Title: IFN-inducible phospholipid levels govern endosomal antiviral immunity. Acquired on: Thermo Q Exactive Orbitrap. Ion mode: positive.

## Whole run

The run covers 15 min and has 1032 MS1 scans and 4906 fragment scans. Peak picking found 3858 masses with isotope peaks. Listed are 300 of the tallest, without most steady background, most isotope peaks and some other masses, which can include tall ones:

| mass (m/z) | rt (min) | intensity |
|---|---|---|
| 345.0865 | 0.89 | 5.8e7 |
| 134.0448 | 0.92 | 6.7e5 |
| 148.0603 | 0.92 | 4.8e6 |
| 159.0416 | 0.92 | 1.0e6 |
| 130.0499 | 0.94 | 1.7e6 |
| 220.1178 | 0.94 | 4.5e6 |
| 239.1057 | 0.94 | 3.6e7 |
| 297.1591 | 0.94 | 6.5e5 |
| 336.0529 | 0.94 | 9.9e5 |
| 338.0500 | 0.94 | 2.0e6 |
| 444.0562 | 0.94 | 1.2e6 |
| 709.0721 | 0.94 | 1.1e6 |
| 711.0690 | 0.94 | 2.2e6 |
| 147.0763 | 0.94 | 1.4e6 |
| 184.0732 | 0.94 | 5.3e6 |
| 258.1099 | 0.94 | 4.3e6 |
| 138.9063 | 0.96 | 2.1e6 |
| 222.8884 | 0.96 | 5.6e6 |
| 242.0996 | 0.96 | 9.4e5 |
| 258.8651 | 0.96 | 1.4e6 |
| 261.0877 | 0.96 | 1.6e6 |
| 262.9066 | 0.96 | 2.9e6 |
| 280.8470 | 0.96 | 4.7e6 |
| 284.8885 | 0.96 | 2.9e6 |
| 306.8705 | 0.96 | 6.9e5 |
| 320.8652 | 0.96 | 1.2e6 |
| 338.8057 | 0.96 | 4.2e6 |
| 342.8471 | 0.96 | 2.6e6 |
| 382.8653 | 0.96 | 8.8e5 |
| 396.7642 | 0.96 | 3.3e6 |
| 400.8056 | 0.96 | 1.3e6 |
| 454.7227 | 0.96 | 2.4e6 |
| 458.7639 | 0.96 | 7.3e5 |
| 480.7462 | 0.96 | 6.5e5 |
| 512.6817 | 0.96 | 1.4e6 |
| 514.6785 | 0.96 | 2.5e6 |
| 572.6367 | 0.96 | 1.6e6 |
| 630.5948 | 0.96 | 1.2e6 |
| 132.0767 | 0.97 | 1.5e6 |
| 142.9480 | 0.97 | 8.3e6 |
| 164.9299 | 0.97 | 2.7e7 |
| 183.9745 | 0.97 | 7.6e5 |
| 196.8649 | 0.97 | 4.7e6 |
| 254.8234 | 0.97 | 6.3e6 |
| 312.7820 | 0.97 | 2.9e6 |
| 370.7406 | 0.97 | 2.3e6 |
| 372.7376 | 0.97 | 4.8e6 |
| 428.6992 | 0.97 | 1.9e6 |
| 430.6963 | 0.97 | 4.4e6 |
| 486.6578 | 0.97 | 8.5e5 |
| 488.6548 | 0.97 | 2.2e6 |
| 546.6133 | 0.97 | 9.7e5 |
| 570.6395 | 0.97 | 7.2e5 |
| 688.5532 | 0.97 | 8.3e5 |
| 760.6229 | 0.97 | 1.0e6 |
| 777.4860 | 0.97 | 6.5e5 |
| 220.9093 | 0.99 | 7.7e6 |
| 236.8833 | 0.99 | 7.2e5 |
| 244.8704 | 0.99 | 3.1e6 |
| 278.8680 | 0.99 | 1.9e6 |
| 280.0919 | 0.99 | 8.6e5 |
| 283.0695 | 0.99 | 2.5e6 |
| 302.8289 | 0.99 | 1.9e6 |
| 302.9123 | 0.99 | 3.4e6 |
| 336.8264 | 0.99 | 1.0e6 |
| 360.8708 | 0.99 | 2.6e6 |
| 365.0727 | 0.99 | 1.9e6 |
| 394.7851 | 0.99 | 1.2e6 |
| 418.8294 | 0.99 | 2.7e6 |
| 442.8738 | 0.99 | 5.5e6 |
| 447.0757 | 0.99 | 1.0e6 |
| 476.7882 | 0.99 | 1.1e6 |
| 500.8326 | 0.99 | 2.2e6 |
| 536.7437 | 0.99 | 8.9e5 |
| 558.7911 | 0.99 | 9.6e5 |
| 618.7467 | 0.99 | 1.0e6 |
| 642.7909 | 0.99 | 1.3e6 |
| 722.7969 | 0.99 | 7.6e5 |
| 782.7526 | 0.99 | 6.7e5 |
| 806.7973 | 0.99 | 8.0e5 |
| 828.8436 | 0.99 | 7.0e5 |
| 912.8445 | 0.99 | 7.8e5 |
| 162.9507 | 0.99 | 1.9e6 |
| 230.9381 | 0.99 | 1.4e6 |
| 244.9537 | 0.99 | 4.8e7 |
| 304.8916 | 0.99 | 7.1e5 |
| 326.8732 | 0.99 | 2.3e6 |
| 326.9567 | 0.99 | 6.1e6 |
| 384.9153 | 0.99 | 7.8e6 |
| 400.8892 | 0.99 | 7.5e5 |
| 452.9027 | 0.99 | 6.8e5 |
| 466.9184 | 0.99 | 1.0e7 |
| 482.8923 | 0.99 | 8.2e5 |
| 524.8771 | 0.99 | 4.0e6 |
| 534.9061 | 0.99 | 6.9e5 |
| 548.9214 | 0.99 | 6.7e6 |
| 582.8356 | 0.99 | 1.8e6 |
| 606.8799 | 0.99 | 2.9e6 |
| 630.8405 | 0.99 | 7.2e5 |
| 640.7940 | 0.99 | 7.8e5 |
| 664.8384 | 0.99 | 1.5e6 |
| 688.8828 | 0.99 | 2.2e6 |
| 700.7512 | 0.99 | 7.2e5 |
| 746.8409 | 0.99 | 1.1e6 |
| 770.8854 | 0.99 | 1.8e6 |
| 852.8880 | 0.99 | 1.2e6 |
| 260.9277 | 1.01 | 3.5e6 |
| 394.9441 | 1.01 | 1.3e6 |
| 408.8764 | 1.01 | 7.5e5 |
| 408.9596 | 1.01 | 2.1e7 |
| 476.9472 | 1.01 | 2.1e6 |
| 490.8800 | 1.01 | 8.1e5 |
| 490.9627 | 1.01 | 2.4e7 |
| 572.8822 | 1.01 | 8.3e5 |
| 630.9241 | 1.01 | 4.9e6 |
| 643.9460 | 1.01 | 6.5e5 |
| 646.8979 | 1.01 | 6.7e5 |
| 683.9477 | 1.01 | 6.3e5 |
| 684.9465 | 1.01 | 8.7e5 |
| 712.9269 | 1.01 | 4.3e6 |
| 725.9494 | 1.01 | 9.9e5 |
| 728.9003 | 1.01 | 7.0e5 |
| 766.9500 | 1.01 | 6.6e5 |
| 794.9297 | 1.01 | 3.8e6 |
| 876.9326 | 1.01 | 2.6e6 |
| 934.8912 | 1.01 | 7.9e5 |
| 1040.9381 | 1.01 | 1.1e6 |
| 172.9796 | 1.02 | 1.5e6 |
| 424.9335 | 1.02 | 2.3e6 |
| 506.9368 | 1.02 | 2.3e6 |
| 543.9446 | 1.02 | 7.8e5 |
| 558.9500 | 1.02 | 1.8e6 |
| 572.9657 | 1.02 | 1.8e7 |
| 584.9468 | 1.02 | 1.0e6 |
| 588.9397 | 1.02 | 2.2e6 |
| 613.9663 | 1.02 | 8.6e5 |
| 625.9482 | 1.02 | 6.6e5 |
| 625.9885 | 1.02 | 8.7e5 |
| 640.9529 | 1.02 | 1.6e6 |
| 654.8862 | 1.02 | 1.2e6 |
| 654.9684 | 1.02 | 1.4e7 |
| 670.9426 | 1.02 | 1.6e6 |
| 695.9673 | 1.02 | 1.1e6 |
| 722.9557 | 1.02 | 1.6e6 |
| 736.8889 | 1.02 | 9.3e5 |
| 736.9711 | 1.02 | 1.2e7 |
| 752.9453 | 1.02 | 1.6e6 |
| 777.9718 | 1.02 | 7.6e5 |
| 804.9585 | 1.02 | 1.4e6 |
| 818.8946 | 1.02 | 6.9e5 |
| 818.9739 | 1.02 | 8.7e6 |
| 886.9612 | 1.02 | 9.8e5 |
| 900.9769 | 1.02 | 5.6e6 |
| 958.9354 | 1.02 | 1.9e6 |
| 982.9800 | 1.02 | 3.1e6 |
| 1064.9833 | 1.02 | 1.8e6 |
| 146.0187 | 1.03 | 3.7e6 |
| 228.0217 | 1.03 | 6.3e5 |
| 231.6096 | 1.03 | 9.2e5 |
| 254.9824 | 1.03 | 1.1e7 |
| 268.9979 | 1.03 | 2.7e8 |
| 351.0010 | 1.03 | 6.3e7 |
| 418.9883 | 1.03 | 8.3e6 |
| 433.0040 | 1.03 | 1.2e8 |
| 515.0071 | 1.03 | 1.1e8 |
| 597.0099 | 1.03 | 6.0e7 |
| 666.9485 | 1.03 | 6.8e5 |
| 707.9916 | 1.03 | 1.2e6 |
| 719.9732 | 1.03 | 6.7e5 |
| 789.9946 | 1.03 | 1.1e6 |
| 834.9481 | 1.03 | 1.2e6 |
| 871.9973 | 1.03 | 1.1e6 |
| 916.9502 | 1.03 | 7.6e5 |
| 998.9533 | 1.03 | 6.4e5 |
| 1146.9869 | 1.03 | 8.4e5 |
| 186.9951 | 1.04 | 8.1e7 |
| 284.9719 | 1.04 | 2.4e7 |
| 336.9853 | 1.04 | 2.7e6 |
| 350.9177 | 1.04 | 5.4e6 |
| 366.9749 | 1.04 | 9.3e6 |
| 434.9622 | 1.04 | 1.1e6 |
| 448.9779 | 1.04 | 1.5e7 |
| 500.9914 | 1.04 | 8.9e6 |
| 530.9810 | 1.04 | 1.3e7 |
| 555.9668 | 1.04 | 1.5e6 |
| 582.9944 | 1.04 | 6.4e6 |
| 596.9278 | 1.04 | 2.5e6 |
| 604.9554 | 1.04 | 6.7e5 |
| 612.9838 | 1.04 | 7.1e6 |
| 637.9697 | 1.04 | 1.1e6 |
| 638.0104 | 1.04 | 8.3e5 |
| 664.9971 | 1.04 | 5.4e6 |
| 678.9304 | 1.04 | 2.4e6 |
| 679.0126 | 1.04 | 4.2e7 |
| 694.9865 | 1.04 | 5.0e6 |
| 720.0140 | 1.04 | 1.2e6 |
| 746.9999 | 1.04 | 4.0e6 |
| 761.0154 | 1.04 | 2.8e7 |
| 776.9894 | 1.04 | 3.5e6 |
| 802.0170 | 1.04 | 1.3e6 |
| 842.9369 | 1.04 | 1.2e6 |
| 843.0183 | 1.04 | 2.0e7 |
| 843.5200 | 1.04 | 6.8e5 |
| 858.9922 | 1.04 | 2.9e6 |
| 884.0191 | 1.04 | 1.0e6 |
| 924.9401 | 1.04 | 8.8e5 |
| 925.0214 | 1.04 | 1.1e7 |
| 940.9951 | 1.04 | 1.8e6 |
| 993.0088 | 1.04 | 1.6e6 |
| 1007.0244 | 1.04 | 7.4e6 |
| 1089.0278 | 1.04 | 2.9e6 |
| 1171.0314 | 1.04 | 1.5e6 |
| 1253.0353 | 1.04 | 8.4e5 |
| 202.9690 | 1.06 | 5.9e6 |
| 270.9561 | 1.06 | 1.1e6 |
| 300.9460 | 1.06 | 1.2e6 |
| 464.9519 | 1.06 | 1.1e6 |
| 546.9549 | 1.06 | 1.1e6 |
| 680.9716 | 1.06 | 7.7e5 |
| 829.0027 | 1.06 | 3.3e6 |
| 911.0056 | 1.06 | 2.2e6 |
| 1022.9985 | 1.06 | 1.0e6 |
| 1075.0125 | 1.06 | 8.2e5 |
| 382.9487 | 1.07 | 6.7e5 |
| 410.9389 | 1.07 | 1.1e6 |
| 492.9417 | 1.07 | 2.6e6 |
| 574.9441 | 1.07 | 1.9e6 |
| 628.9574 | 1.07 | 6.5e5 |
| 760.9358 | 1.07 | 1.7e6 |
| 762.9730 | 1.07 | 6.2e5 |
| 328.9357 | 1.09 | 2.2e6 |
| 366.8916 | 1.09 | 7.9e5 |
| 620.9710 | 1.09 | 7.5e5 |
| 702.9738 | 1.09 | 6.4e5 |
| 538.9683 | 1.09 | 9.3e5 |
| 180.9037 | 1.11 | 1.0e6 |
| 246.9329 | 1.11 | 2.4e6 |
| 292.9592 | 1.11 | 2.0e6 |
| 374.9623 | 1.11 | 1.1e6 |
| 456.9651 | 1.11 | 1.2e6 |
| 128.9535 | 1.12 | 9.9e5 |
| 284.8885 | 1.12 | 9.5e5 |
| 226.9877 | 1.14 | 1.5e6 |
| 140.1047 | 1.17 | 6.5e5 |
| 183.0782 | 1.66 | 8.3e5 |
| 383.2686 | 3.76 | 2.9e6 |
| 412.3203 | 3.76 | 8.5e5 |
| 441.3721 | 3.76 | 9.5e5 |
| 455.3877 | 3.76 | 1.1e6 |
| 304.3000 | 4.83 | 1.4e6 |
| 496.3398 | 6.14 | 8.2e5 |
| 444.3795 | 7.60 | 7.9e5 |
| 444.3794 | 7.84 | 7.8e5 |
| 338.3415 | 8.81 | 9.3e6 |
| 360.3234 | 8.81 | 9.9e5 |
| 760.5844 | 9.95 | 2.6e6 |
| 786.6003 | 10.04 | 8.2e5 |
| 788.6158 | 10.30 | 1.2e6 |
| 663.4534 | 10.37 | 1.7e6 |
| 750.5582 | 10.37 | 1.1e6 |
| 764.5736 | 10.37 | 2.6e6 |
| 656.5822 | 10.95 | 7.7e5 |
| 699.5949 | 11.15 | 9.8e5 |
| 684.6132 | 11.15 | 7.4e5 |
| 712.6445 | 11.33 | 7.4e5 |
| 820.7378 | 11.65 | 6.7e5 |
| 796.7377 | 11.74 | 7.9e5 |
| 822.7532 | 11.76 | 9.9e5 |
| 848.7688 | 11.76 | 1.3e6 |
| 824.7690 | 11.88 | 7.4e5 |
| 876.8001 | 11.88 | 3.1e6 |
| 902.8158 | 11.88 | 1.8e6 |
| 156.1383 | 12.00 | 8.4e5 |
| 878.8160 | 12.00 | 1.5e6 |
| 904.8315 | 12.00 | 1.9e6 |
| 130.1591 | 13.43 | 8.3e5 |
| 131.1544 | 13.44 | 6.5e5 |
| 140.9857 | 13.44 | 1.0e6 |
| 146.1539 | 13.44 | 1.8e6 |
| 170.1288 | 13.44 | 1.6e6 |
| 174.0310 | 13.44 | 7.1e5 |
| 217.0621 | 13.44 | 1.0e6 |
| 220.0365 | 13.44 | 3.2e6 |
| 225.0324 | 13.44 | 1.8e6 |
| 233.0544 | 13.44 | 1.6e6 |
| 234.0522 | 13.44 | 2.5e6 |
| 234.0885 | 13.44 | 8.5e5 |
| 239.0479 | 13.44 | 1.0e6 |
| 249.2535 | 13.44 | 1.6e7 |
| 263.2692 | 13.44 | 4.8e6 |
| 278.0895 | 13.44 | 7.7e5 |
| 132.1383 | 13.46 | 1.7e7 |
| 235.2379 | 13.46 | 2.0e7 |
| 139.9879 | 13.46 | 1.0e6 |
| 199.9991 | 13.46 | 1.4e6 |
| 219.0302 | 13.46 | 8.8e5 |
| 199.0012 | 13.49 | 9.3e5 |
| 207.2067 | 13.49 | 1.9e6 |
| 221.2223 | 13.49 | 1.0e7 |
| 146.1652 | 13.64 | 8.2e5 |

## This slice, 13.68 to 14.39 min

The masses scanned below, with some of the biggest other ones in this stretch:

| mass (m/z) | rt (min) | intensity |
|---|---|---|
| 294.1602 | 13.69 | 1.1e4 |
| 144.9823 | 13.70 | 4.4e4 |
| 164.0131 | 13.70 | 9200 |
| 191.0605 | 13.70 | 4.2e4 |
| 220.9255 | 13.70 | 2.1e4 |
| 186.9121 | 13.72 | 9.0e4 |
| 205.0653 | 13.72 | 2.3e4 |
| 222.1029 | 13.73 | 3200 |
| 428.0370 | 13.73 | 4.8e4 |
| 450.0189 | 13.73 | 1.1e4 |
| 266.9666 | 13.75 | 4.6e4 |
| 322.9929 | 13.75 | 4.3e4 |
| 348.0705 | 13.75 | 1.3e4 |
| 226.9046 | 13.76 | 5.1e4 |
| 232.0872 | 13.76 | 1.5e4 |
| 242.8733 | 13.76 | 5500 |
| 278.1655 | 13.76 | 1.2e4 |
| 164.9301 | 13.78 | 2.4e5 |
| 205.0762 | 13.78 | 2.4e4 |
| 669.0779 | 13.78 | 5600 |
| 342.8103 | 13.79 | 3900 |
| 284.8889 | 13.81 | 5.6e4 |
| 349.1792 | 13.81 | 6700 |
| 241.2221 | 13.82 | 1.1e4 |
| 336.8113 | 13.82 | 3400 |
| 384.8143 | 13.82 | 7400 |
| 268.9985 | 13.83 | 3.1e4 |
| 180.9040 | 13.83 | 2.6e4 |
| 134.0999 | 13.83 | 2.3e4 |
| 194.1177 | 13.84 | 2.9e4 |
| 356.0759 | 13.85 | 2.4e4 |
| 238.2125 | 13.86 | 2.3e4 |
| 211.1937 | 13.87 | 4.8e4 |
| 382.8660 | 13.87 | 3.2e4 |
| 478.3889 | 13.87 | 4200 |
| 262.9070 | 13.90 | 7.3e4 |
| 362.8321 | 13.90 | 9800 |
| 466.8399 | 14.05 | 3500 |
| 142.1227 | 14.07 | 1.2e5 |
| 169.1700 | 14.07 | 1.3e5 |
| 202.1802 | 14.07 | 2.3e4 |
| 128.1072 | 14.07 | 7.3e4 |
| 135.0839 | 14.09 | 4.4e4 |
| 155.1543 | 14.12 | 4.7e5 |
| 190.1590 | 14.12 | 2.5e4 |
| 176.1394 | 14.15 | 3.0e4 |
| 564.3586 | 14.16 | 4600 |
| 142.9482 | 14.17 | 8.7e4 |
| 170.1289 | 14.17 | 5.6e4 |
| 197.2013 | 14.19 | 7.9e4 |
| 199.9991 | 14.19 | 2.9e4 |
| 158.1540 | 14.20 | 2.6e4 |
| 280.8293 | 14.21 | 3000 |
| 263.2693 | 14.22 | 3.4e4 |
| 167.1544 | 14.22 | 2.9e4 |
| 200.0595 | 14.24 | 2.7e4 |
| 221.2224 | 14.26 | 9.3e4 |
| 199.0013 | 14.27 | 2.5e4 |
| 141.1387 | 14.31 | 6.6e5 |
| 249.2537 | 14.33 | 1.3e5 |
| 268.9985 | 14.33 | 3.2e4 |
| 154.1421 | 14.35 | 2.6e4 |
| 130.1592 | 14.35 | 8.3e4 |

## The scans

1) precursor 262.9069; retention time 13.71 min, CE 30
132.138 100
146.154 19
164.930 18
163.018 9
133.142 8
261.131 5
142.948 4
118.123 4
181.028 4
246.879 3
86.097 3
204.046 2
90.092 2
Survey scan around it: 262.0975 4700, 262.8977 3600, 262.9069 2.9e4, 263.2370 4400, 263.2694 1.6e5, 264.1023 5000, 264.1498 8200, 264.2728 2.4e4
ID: No formula scored well. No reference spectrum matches. The spectrum may be mixed.

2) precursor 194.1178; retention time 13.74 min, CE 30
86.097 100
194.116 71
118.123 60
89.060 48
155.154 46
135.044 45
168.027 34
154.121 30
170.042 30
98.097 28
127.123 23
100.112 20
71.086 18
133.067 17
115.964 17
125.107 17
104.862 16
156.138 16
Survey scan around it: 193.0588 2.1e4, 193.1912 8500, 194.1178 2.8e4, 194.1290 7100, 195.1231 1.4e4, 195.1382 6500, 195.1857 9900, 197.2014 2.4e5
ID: Neutral losses: C3H9N to 135.044. By mass alone: 125.107 C7H13N2+, 118.123 C6H16NO+, 100.112 C6H14N+, 98.097 C6H12N+, 89.060 C4H9O2+, 86.097 C5H12N+, 71.086 C5H11+. No formula scored well. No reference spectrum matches.

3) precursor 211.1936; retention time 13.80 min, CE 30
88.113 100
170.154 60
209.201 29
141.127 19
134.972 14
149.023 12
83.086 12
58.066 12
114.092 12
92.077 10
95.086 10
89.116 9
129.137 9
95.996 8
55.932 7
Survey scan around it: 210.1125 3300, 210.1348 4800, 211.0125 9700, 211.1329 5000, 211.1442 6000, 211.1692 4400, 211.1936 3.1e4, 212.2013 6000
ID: By mass alone: 141.127 C9H17O+, 88.113 C5H14N+. No formula scored well. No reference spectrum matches. The spectrum may be mixed.

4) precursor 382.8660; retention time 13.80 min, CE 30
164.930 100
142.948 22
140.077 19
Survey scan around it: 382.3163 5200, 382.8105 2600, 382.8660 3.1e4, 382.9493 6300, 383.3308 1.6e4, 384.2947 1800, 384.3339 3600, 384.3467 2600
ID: Likely inorganic or metal-containing ion. This scan alone may not settle the call. Estimated probability 0.78. The spectrum may be mixed.

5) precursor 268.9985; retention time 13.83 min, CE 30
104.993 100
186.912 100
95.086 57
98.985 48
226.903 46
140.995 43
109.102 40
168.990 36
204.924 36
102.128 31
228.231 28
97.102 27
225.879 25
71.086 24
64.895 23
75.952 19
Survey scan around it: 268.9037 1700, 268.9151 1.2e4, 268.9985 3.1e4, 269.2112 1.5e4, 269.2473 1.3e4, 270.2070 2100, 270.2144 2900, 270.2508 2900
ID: No formula scored well. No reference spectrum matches. The spectrum may be mixed.

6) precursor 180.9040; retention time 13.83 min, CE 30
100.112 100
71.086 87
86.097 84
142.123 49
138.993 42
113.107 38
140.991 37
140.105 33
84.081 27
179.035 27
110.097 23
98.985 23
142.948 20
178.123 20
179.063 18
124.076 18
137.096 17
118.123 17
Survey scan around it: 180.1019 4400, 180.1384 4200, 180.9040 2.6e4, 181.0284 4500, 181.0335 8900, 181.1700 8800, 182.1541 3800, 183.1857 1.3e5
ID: No formula scored well. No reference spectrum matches. The spectrum may be mixed.

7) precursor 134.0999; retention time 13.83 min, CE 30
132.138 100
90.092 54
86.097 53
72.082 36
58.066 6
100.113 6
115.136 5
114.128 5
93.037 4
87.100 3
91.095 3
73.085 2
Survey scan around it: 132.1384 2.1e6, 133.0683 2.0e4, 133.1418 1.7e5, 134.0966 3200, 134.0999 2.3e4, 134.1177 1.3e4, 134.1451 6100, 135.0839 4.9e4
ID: Neutral losses: CH4S to 86.097. By mass alone: 100.113 C6H14N+, 86.097 C5H12N+. No formula scored well. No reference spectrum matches. The spectrum may be mixed.

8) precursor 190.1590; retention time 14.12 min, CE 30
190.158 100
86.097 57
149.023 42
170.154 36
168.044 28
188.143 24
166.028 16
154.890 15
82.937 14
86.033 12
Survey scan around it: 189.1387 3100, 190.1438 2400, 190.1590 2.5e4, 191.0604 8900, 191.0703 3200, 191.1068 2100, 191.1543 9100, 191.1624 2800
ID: Neutral losses: HF to 170.154. By mass alone: 86.097 C5H12N+. No formula scored well. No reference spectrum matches.

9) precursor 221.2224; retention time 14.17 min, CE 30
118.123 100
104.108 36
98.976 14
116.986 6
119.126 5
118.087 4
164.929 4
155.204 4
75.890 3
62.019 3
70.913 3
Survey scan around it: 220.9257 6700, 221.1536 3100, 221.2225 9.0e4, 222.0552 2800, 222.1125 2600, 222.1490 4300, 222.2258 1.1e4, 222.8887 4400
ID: By mass alone: 118.123 C6H16NO+, 104.108 C5H14NO+. No formula scored well. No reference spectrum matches.

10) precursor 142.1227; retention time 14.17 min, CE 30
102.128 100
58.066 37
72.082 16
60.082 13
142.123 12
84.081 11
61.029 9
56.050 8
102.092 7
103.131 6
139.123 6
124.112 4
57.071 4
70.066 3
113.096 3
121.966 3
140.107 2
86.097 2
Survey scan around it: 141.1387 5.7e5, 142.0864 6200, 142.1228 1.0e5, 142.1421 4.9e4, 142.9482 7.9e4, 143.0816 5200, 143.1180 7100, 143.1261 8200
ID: Ion C8H16NO+, likely [M+H]+ of C8H15NO; structure open. Estimated probability 0.78.
Peak assignments: 56.050 C3H6N+ loss of C5H10O | 58.066 C3H8N+ loss of C5H8O | 60.082 C3H10N+ loss of C5H6O | 72.082 C4H10N+ loss of C4H6O | 84.081 C5H10N+ loss of C3H6O | 102.092 C5H12NO+ loss of C3H4 | 124.112 C8H14N+ loss of H2O | 142.123 precursor

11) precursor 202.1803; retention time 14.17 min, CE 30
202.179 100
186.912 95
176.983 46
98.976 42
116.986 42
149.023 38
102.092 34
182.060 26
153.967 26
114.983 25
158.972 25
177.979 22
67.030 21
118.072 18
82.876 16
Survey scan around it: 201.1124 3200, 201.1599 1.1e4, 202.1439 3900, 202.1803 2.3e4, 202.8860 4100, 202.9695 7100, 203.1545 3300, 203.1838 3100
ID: By mass alone: 102.092 C5H12NO+. No formula scored well. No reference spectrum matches. The spectrum may be mixed.

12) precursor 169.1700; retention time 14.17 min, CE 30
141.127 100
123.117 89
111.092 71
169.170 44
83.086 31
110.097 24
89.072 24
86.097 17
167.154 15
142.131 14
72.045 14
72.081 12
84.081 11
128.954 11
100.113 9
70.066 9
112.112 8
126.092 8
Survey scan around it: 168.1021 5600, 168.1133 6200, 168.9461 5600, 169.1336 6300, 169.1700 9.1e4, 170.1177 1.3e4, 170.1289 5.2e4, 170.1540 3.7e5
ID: Best ion formula, uncertain: C10H21N2+. Estimated probability 0.56.
Peak assignments: 70.066 C4H8N+ loss of C6H13N | 72.081 C4H10N+ loss of C6H11N | 83.086 C6H11+ loss of C4H10N2 | 84.081 C5H10N+ loss of C5H11N | 86.097 C5H12N+ loss of C5H9N | 100.113 C6H14N+ loss of C4H7N | 110.097 C7H12N+ loss of C3H9N | 111.092 C6H11N2+ loss of C4H10 | 112.112 C7H14N+ loss of C3H7N | 123.117 C9H15+ loss of CH6N2 | 169.170 precursor

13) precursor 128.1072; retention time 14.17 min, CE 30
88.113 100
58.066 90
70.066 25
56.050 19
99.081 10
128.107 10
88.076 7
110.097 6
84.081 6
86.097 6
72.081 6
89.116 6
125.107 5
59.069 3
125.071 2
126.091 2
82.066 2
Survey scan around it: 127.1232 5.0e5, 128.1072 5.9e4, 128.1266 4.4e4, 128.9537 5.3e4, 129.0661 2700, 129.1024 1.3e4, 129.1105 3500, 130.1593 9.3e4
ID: Ion C7H14NO+, likely [M+H]+ of C7H13NO; structure open. Estimated probability 0.86.
Peak assignments: 56.050 C3H6N+ loss of C4H8O | 58.066 C3H8N+ loss of C4H6O | 70.066 C4H8N+ loss of C3H6O | 72.081 C4H10N+ loss of C3H4O | 84.081 C5H10N+ loss of C2H4O | 86.097 C5H12N+ loss of C2H2O | 88.076 C4H10NO+ loss of C3H4 | 99.081 C6H11O+ loss of CH3N | 110.097 C7H12N+ loss of H2O | 128.107 precursor

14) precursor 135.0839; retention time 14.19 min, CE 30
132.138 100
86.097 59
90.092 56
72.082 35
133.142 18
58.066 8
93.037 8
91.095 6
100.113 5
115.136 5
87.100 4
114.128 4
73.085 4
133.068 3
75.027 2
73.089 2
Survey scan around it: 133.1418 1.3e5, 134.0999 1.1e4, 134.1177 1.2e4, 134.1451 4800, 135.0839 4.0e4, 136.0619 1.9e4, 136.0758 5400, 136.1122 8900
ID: No formula scored well. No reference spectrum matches.

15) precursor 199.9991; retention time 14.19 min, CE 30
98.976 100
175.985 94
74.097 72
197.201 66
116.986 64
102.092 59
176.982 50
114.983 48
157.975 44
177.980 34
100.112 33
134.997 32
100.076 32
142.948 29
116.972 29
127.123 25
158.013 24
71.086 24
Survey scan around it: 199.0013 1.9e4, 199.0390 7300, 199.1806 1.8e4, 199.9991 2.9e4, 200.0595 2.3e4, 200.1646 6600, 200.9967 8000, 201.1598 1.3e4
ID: Likely inorganic or metal-containing ion. This scan alone may not settle the call. Estimated probability 0.78. The spectrum may be mixed.

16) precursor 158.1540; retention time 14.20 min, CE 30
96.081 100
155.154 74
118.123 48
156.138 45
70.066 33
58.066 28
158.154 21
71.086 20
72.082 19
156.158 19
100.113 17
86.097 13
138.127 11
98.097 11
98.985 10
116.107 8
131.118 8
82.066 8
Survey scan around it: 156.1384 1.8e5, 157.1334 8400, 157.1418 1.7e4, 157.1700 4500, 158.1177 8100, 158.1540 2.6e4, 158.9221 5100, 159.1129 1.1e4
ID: Ion C9H20NO+, likely [M+H]+ of C9H19NO; structure open. Estimated probability 0.73. The spectrum may be mixed.
Peak assignments: 58.066 C3H8N+ loss of C6H12O | 70.066 C4H8N+ loss of C5H12O | 71.086 C5H11+ loss of C4H9NO | 72.082 C4H10N+ loss of C5H10O | 82.066 C5H8N+ | 86.097 C5H12N+ loss of C4H8O | 96.081 C6H10N+ | 98.097 C6H12N+ loss of C3H8O | 100.113 C6H14N+ loss of C3H6O | 116.107 C6H14NO+ loss of C3H6 | 118.123 C6H16NO+ loss of C3H4 | 158.154 precursor

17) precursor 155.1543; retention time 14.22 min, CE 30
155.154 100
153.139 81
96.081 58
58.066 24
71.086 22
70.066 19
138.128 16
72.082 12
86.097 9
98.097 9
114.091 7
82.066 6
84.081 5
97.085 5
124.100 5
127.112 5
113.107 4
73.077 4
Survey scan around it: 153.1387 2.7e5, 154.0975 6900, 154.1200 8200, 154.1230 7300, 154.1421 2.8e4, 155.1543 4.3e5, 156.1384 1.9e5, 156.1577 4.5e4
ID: The ion is C9H19N2+. Estimated probability 0.98.
Peak assignments: 58.066 C3H8N+ loss of C6H11N | 70.066 C4H8N+ loss of C5H11N | 71.086 C5H11+ loss of C4H8N2 | 72.082 C4H10N+ loss of C5H9N | 73.077 C3H9N2+ loss of C6H10 | 82.066 C5H8N+ loss of C4H11N | 84.081 C5H10N+ loss of C4H9N | 86.097 C5H12N+ loss of C4H7N | 96.081 C6H10N+ loss of C3H9N | 98.097 C6H12N+ loss of C3H7N | 113.107 C6H13N2+ loss of C3H6 | 138.128 C9H16N+ loss of NH3 | 155.154 precursor

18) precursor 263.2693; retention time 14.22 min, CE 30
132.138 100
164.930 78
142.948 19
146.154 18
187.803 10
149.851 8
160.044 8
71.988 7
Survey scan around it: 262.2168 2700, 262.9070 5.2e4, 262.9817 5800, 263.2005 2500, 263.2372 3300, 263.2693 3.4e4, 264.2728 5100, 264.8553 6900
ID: Best ion formula, uncertain: C14H35N2O2+. Estimated probability 0.88. Likely class: Organonitrogen compounds. This ion alone may not settle the call. The spectrum may be mixed.
Peak assignments: 132.138 C7H18NO+ loss of C7H17NO | 146.154 C8H20NO+ loss of C6H15NO

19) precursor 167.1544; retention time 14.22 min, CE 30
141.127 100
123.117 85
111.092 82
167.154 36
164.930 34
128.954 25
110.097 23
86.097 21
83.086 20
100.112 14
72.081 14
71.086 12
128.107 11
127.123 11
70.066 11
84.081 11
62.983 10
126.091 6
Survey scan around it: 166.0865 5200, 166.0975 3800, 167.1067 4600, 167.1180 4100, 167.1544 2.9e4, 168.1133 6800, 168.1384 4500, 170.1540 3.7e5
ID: The ion is C10H19N2+. This scan alone may not settle the call. Estimated probability 0.91.
Peak assignments: 70.066 C4H8N+ loss of C6H11N | 71.086 C5H11+ loss of C5H8N2 | 72.081 C4H10N+ loss of C6H9N | 83.086 C6H11+ loss of C4H8N2 | 84.081 C5H10N+ loss of C5H9N | 86.097 C5H12N+ loss of C5H7N | 100.112 C6H14N+ loss of C4H5N | 110.097 C7H12N+ loss of C3H7N | 111.092 C6H11N2+ loss of C4H8 | 123.117 C9H15+ loss of CH4N2 | 127.123 C7H15N2+ loss of C3H4 | 167.154 precursor

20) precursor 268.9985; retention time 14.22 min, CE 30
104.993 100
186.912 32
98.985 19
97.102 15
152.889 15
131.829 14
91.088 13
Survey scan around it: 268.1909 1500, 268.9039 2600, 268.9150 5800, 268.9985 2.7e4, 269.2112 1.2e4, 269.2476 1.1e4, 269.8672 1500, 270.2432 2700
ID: Reads as salt cluster ion (C6H9O6Na4+). This scan alone may not settle the call. Estimated probability 0.95. The spectrum may be mixed.

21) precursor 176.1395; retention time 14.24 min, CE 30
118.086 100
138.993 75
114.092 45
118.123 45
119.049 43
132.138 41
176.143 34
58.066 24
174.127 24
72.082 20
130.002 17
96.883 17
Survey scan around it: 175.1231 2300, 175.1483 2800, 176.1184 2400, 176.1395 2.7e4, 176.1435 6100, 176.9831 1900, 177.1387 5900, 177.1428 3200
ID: By mass alone: 132.138 C7H18NO+, 118.123 C6H16NO+, 118.086 C5H12NO2+, 114.092 C6H12NO+. No formula scored well. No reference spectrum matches.

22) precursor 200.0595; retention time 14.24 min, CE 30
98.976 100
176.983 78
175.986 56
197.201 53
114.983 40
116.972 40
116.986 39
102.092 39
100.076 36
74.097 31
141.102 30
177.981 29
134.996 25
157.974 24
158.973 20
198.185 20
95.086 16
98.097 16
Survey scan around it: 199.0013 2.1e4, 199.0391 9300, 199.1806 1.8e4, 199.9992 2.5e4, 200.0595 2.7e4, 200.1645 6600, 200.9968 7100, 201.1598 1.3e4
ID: By mass alone: 102.092 C5H12NO+, 95.086 C7H11+, 74.097 C4H12N+. No formula scored well. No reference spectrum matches. The spectrum may be mixed.

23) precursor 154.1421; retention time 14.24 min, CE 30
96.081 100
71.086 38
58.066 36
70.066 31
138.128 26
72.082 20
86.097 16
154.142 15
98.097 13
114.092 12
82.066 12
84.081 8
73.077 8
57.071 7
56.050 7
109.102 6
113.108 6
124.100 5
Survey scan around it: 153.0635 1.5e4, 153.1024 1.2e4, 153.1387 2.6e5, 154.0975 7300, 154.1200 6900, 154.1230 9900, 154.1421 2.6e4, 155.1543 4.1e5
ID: Best ion formula, uncertain: C9H17N2+. The selected precursor is its M+1 isotope peak. Estimated probability 0.88. The spectrum may be mixed.

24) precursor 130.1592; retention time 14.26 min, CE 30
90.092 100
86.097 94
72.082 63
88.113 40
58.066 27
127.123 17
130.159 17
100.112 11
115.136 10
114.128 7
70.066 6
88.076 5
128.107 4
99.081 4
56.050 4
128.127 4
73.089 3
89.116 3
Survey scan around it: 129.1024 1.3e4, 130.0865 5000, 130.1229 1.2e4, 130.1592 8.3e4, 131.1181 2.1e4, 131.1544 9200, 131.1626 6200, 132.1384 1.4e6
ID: The ion is C8H20N+. Estimated probability 0.95.
Chance of each structure for C8H20N [M]+: 0.06 diethyl-methyl-propylazanium, CCC[N+](C)(CC)CC | 0.04 Tetraethylammonium, CC[N+](CC)(CC)CC | 0.90 not listed
Peak assignments: 58.066 C3H8N+ loss of C5H12 | 72.082 C4H10N+ loss of C4H10 | 86.097 C5H12N+ loss of C3H8 | 88.113 C5H14N+ loss of C3H6 | 100.112 C6H14N+ loss of C2H6 | 114.128 C7H16N+ loss of CH4 | 130.159 precursor

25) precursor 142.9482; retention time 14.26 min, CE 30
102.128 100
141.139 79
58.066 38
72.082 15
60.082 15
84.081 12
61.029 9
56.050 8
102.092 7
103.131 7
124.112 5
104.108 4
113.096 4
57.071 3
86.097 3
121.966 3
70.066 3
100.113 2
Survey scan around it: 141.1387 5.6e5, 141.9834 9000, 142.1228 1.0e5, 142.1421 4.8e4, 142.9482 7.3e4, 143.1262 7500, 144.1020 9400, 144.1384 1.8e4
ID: No formula scored well. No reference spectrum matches.

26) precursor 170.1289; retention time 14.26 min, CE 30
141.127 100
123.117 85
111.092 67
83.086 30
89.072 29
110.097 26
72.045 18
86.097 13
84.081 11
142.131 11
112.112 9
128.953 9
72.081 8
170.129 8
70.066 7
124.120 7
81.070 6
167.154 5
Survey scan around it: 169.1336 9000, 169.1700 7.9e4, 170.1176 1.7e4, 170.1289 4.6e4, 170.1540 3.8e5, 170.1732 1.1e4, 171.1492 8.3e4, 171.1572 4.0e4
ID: Best ion formula, uncertain: C8H16N3O+. Estimated probability 0.59. The spectrum may be mixed.
Peak assignments: 70.066 C4H8N+ loss of C4H8N2O | 72.045 C3H6NO+ loss of C5H10N2 | 72.081 C4H10N+ loss of C4H6N2O | 81.070 C6H9+ loss of C2H7N3O | 83.086 C6H11+ loss of C2H5N3O | 84.081 C5H10N+ loss of C3H6N2O | 86.097 C5H12N+ loss of C3H4N2O | 89.072 C3H9N2O+ loss of C5H7N | 110.097 C7H12N+ loss of CH4N2O | 111.092 C6H11N2+ loss of C2H5NO | 112.112 C7H14N+ loss of CH2N2O | 170.129 precursor

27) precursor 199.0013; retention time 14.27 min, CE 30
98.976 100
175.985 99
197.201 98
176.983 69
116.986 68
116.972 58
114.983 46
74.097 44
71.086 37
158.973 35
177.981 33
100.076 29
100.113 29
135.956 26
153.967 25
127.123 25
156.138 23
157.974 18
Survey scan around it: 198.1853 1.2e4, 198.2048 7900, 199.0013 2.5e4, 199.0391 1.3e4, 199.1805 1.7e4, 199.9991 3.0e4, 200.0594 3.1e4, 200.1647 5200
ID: No formula scored well. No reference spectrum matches. The spectrum may be mixed.

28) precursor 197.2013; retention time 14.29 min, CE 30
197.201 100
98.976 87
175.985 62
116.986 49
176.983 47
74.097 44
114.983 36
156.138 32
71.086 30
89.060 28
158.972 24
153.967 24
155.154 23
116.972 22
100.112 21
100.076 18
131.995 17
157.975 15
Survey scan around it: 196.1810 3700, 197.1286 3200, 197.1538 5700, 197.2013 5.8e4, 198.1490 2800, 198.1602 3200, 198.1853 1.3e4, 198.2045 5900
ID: Best ion formula, uncertain: C12H25N2+. The call may need more than this one scan. Some main peaks are unassigned, so the spectrum may be mixed.

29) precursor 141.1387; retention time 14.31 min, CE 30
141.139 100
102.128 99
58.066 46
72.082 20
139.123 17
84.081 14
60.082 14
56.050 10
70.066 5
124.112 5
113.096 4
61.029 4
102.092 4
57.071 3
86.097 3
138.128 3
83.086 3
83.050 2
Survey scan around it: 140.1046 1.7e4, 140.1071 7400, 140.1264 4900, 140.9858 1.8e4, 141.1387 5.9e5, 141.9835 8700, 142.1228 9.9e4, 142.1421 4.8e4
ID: Ion C8H17N2+, likely [M+H]+ of C8H16N2; structure open. Estimated probability 0.71.
Peak assignments: 56.050 C3H6N+ loss of C5H11N | 58.066 C3H8N+ loss of C5H9N | 60.082 C3H10N+ loss of C5H7N | 70.066 C4H8N+ loss of C4H9N | 72.082 C4H10N+ loss of C4H7N | 84.081 C5H10N+ loss of C3H7N | 102.128 C6H16N+ loss of C2HN | 124.112 C8H14N+ loss of NH3 | 141.139 precursor

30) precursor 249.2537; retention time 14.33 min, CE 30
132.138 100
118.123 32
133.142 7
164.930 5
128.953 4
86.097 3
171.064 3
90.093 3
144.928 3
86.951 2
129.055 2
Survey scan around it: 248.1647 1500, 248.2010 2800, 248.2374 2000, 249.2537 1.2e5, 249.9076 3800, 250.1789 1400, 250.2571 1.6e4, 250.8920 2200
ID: By mass alone: 132.138 C7H18NO+, 118.123 C6H16NO+. No formula scored well. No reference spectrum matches.

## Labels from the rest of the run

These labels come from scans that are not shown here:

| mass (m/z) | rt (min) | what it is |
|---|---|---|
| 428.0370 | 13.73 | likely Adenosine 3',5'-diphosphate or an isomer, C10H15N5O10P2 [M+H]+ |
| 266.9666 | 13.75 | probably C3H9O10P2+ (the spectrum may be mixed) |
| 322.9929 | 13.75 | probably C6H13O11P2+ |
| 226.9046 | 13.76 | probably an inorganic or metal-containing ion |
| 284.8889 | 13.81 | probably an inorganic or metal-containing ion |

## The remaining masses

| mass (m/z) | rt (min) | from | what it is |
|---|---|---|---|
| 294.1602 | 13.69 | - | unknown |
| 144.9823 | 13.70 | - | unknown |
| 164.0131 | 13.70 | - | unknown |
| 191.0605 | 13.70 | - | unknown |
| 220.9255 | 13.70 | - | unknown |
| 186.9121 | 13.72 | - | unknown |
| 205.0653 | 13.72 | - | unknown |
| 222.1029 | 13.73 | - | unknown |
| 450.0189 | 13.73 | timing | probably [M+Na]+ of the molecule that gives 428.0370 (likely Adenosine 3',5'-diphosphate or an isomer) |
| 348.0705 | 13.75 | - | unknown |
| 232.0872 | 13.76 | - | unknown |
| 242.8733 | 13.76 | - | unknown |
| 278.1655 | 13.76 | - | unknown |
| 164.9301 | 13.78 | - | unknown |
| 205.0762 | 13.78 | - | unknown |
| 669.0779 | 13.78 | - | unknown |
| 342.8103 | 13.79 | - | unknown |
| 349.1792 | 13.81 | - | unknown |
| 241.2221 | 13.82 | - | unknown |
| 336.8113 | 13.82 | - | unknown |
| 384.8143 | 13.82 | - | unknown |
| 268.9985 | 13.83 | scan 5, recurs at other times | unknown (perhaps background, or a peak's tail) |
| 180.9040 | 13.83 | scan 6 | unknown |
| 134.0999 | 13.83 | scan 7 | unknown |
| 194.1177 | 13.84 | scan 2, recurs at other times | unknown (perhaps background, or a peak's tail) |
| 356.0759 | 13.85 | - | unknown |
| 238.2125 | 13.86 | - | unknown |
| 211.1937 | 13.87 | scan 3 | unknown |
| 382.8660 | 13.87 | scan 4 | probably an inorganic or metal-containing ion |
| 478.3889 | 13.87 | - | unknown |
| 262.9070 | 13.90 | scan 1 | unknown |
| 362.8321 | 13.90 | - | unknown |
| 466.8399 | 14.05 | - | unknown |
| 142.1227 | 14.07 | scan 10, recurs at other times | probably C8H15NO [M+H]+ (perhaps background, or a peak's tail) |
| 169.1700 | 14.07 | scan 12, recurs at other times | tentatively C10H21N2+ (perhaps background, or a peak's tail) |
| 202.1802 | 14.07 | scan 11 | unknown |
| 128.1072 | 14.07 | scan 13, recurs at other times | probably C7H13NO [M+H]+ (perhaps background, or a peak's tail) |
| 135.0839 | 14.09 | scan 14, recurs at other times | unknown (perhaps background, or a peak's tail) |
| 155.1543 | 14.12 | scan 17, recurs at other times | C9H19N2+ (perhaps background, or a peak's tail) |
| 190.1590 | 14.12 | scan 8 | unknown |
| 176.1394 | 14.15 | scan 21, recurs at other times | unknown (perhaps background, or a peak's tail) |
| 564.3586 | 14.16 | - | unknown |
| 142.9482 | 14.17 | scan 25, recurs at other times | unknown (perhaps background, or a peak's tail) |
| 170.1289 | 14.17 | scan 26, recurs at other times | tentatively C8H16N3O+ (the spectrum may be mixed) (perhaps background, or a peak's tail) |
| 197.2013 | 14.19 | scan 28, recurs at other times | tentatively C12H25N2+ (the spectrum may be mixed) (perhaps background, or a peak's tail) |
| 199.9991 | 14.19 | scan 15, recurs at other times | probably an inorganic or metal-containing ion (perhaps background, or a peak's tail) |
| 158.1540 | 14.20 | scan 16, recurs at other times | probably C9H19NO [M+H]+ (the spectrum may be mixed) (perhaps background, or a peak's tail) |
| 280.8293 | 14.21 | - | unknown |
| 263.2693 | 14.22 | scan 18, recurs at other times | tentatively C14H35N2O2+ (the spectrum may be mixed) (perhaps background, or a peak's tail) |
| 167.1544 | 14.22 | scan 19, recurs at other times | probably C10H19N2+ (perhaps background, or a peak's tail) |
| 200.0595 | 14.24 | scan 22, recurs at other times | unknown (perhaps background, or a peak's tail) |
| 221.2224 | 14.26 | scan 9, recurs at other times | unknown (perhaps background, or a peak's tail) |
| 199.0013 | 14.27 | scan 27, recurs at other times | unknown (perhaps background, or a peak's tail) |
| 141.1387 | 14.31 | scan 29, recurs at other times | probably C8H16N2 [M+H]+ (perhaps background, or a peak's tail) |
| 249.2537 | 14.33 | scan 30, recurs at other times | unknown (perhaps background, or a peak's tail) |
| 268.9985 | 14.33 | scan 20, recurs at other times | probably a salt cluster ion (perhaps background, or a peak's tail) |
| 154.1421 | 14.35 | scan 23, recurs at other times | perhaps an isotope peak of C9H17N2+ (perhaps background, or a peak's tail) |
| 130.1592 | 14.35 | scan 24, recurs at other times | C8H20N+ (perhaps background, or a peak's tail) |

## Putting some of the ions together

- At 13.73 min, 2 masses probably come from one molecule, likely Adenosine 3',5'-diphosphate or an isomer (C10H15N5O10P2): 428.0370 [M+H]+ and 450.0189 [M+Na]+.